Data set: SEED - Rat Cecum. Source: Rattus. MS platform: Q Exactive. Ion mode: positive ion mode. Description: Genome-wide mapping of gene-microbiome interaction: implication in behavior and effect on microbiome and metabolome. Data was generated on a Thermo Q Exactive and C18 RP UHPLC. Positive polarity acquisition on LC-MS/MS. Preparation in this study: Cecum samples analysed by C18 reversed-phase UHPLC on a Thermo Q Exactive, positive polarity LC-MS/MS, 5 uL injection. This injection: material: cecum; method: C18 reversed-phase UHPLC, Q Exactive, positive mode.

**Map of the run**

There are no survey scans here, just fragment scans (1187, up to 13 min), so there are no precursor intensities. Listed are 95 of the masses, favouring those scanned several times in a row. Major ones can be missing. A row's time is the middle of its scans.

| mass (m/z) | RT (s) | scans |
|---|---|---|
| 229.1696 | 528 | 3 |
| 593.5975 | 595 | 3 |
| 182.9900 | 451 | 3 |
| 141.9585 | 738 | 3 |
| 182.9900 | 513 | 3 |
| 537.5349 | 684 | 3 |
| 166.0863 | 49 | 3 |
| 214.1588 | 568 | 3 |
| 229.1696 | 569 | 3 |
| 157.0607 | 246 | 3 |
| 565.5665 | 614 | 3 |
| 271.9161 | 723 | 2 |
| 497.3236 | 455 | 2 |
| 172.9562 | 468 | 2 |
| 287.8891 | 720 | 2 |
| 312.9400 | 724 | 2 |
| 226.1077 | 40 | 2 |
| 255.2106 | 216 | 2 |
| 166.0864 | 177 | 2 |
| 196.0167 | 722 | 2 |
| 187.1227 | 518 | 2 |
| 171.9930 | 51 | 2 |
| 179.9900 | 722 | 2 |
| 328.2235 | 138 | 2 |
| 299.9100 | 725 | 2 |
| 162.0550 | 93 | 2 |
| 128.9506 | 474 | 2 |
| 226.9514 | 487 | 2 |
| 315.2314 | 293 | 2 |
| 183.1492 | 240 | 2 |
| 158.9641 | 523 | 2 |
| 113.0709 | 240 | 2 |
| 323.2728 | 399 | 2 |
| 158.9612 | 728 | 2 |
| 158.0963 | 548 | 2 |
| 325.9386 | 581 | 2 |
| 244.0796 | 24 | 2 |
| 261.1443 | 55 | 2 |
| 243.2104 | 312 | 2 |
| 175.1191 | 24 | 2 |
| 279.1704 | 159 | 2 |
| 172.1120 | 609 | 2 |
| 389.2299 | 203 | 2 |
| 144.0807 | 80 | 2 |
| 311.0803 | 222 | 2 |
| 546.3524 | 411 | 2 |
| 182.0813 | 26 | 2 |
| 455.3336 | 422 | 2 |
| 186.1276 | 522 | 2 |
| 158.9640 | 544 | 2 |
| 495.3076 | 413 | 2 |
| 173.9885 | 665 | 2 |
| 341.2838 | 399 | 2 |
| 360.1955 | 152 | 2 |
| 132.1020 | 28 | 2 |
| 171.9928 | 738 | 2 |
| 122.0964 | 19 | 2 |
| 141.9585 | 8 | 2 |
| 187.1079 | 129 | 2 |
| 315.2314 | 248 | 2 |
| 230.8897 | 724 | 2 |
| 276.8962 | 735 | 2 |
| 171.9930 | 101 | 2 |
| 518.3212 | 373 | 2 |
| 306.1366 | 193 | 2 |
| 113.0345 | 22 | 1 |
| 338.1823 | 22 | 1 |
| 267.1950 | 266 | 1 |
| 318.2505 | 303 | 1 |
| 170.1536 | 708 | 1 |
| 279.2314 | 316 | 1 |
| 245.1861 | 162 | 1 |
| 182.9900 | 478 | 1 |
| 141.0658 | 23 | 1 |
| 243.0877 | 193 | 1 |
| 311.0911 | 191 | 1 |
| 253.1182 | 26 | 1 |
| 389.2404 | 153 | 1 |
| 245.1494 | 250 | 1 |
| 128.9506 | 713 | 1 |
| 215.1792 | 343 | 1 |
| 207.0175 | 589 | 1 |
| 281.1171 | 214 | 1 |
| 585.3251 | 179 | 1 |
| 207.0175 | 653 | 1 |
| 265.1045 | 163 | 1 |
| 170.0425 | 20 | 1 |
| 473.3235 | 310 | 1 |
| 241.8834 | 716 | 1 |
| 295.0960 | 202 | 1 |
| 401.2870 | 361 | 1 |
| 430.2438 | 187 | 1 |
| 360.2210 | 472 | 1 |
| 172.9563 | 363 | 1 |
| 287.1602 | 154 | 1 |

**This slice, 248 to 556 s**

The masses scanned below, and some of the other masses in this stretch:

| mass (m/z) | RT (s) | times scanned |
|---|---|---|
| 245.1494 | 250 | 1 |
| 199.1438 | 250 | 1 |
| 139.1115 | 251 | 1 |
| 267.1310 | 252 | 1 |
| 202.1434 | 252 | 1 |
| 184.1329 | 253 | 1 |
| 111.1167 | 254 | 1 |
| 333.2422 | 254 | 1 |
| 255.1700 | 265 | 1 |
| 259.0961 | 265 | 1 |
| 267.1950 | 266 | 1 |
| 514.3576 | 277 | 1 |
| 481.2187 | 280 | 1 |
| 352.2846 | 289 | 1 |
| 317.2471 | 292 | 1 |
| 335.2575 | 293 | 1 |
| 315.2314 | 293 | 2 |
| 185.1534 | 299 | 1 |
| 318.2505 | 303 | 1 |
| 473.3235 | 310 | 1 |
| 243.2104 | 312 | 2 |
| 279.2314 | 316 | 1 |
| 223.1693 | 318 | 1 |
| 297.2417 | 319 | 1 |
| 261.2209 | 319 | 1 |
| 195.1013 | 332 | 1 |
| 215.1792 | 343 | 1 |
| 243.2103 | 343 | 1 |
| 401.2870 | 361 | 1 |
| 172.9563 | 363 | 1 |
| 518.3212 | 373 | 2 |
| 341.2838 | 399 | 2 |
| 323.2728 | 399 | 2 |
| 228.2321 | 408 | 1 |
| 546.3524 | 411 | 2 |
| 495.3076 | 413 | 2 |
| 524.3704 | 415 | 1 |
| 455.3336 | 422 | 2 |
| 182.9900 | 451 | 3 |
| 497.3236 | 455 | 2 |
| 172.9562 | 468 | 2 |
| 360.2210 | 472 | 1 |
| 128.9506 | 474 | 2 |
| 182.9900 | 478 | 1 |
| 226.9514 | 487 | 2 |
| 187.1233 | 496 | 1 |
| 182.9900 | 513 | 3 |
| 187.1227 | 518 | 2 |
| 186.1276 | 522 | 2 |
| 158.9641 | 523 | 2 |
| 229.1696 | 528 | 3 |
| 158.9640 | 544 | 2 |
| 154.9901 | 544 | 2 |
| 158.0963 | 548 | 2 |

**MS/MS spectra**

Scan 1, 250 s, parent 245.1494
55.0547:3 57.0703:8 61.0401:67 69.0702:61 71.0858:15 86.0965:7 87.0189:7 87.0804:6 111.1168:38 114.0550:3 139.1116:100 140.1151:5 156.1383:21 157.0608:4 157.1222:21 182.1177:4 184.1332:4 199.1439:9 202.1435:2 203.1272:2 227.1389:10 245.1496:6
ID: [M+H]+ of C11H20N2O4; best candidate, uncertain: 2-(carbamoylcarbamoyl)-2-ethyl-3-methylhexanoic acid, CCCC(C)C(CC)(C(=O)O)C(=O)NC(N)=O.
Candidates for C11H20N2O4 [M+H]+, with the chance of each:
2-(carbamoylcarbamoyl)-2-ethyl-3-methylhexanoic acid, CCCC(C)C(CC)(C(=O)O)C(=O)NC(N)=O (67%)
something else (33%)

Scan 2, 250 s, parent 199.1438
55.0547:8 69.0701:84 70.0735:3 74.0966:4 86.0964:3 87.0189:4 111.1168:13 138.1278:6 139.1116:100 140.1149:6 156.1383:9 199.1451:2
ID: The ion is C10H19N2O2+.

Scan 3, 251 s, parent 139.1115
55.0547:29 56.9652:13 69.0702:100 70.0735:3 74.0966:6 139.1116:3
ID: The ion is C9H15O+.

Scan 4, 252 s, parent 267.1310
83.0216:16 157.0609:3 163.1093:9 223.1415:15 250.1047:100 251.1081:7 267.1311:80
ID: Appears at about the same time as scan 1, and the two masses fit one molecule, C11H20N2O4, as [M+H]+ there and [M+Na]+ here. So this ion is probably C11H20N2NaO4+.
Candidates for C11H20N2O4 [M+Na]+, with the chance of each:
2-(carbamoylcarbamoyl)-2-ethyl-3-methylhexanoic acid, CCCC(C)C(CC)(C(=O)O)C(=O)NC(N)=O (25%)
something else (75%)

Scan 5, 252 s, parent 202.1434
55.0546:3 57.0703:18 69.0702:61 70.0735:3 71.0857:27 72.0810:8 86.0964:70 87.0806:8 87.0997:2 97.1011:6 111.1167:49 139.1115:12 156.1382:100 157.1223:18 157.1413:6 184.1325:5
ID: C10H20NO3+; most likely C10H19NO3 as [M+H]+. No structure assigned.

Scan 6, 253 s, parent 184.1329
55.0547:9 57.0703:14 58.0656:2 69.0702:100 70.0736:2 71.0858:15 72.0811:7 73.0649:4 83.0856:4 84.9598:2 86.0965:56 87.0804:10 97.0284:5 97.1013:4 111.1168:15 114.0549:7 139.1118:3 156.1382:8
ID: Appears at about the same time as scan 5, and together they fit one molecule, C10H19NO3, as [M+H]+ there and [M+H-H2O]+ here. That would make the ion C10H18NO2+.

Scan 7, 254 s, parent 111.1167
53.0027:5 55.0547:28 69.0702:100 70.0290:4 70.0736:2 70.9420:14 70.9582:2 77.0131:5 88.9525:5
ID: The ion is C8H15+.

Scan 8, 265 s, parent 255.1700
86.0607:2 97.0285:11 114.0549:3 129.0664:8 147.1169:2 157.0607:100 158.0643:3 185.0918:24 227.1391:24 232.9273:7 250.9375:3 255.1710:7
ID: C13H23N2O3+; most likely C13H22N2O3 as [M+H]+. No structure assigned.
Candidates for C13H22N2O3 [M+H]+, with the chance of each:
1,5-diethyl-5-pentan-2-yl-1,3-diazinane-2,4,6-trione, CCCC(C)C1(CC)C(=O)NC(=O)N(CC)C1=O (13%)
5,5-diethyl-1-pentan-3-yl-1,3-diazinane-2,4,6-trione, CCC(CC)N1C(=O)NC(=O)C(CC)(CC)C1=O (4%)
something else (83%)

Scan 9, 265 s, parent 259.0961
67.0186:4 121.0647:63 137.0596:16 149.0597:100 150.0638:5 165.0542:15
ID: The ion is C15H15O4+.

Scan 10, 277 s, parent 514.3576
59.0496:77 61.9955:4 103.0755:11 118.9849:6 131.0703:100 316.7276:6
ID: C24H52NO10+; most likely C24H48O10 as [M+NH4]+. No structure assigned.
Candidates for C24H48O10 [M+NH4]+, with the chance of each:
CC(O)COC(C)COC(C)COC(C)COC(C)COC(C)COC(C)COC(C)C(=O)O (in silico) (16%)
CC(O)COC(C)COC(C)COC(C)C(=O)OC(C)COC(C)COC(C)COC(C)CO (8%)
CC(O)COC(C)COC(C)COC(C)COC(C)COC(C)COC(C)COCCC(=O)O (4%)
something else (72%)

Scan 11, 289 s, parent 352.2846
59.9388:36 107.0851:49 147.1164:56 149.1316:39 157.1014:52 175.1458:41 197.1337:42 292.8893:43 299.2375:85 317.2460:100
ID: The ion is C21H38NO3+.
Candidates for C21H34O3 [M+NH4]+, with the chance of each:
5alpha-pregnan-3alpha,11beta-diol-20-one, CC(=O)C1CCC2C3CCC4CC(O)CCC4(C)C3C(O)CC12C (16%)
CC(=O)C1(O)CCC2C3CCC4CC(O)CCC4(C)C3CCC21C (12%)
11-Keto-pregnanediol, CC(O)C1CCC2C3CCC4CC(O)CCC4(C)C3C(=O)CC12C (8%)
something else (64%)

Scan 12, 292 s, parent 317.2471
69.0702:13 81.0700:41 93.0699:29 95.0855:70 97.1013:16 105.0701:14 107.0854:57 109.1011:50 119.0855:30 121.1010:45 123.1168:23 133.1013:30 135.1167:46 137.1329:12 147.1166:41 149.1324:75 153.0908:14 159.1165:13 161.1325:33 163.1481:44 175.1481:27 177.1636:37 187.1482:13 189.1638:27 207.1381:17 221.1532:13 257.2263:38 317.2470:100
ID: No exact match. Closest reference: Lithocholic acid, CC(CCC(=O)O)C1CCC2C3CCC4CC(O)CCC4(C)C3CCC12C ([M+H-H2O]+ 359.2945), shifted by -42.0470 (-C3H6). That gives C21H33O2+. Treat the relationship as a lead only.

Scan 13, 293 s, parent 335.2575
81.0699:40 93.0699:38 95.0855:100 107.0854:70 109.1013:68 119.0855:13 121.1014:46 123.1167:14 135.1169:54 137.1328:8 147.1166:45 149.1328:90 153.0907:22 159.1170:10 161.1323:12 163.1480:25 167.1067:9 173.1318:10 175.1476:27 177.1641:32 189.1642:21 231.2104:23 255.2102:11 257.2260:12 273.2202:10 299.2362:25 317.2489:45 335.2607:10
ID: The ion is C21H35O3+.

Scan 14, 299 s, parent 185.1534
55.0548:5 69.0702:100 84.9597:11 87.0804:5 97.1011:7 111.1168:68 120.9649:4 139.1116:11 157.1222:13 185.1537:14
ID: The ion is C11H21O2+.

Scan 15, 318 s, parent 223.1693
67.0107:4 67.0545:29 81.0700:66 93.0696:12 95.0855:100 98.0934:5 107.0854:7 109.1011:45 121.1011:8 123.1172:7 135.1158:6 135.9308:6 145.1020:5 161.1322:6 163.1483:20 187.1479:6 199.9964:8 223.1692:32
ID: The ion is C14H23O2+.

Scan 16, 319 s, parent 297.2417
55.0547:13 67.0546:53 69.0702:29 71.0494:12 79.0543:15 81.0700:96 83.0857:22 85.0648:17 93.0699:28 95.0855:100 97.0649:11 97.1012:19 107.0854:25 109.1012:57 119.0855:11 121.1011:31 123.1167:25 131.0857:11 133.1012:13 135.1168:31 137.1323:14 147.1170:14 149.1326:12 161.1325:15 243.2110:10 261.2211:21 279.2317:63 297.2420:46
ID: The ion is C18H33O3+.

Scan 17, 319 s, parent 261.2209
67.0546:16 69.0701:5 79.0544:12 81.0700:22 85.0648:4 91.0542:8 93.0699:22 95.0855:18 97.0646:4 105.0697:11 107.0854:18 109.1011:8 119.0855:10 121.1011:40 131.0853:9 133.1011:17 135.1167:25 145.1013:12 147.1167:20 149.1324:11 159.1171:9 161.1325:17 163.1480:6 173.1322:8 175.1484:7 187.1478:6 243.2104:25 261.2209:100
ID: The ion is C18H29O+.

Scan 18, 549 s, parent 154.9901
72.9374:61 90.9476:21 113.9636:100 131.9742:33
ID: Reads as inorganic or metal-containing ion.

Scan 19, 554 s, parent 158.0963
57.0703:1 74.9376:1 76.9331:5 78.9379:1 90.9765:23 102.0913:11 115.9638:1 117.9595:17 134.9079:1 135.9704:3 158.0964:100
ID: Reads as inorganic or metal-containing ion. A better scan would help confirm this.

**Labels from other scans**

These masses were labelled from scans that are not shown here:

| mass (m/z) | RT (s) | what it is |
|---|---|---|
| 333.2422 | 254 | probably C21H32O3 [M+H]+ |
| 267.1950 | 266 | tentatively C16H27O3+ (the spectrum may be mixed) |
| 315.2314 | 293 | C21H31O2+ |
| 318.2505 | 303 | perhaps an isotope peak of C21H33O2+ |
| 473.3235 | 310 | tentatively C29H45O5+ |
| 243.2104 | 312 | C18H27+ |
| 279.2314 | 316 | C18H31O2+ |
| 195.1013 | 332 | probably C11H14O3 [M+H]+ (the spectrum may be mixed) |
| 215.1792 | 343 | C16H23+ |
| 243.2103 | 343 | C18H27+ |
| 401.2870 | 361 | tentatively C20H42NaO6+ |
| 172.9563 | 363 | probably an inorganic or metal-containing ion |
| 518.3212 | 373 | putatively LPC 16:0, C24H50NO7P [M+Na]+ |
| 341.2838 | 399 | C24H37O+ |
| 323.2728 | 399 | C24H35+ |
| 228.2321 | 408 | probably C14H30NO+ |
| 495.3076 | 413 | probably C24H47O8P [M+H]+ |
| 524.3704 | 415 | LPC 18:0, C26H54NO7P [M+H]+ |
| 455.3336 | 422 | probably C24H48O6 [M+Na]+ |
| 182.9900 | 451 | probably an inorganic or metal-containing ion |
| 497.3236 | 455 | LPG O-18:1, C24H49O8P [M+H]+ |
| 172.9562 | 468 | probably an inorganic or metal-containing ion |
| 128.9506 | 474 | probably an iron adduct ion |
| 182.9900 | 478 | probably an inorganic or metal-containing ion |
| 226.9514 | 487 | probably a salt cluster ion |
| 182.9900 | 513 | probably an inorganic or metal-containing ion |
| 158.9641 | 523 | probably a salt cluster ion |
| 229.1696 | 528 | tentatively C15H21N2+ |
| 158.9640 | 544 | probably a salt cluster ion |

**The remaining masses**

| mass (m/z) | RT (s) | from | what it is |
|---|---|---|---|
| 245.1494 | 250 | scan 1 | tentatively 2-(carbamoylcarbamoyl)-2-ethyl-3-methylhexanoic acid, C11H20N2O4 [M+H]+ |
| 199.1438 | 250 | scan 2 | C10H19N2O2+ |
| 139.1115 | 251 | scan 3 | C9H15O+ |
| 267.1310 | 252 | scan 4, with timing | probably [M+Na]+ of the molecule that gives 245.1494 (C11H20N2O4) |
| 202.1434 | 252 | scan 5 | probably C10H19NO3 [M+H]+ |
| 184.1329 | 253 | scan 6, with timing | probably [M+H-H2O]+ of the molecule that gives 202.1434 (C10H19NO3) |
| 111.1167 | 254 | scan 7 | C8H15+ |
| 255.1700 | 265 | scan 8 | probably C13H22N2O3 [M+H]+ |
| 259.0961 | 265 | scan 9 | C15H15O4+ |
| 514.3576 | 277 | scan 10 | probably C24H48O10 [M+NH4]+ |
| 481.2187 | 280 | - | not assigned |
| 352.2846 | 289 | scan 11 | C21H38NO3+ |
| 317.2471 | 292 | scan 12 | C21H33O2+ |
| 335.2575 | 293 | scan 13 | C21H35O3+ |
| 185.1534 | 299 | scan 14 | C11H21O2+ |
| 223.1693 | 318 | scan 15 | C14H23O2+ |
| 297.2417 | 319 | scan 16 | C18H33O3+ |
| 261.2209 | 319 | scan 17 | C18H29O+ |
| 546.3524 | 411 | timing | probably [M+Na]+ of the molecule that gives 524.3704 (LPC 18:0) |
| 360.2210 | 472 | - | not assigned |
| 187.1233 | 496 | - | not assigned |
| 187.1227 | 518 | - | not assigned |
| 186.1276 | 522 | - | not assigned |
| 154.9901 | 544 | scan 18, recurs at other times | probably an inorganic or metal-containing ion (perhaps background, or a peak's tail) |
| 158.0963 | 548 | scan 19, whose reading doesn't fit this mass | not assigned |

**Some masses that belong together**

- At 250 s, 2 masses probably come from one molecule, tentatively 2-(carbamoylcarbamoyl)-2-ethyl-3-methylhexanoic acid (C11H20N2O4): 245.1494 [M+H]+ and 267.1310 [M+Na]+.
- At 252 s, 2 masses probably come from one molecule, C10H19NO3: 202.1434 [M+H]+ and 184.1329 [M+H-H2O]+.
- At 415 s, 2 masses probably come from one molecule, LPC 18:0 (C26H54NO7P): 524.3704 [M+H]+ and 546.3524 [M+Na]+.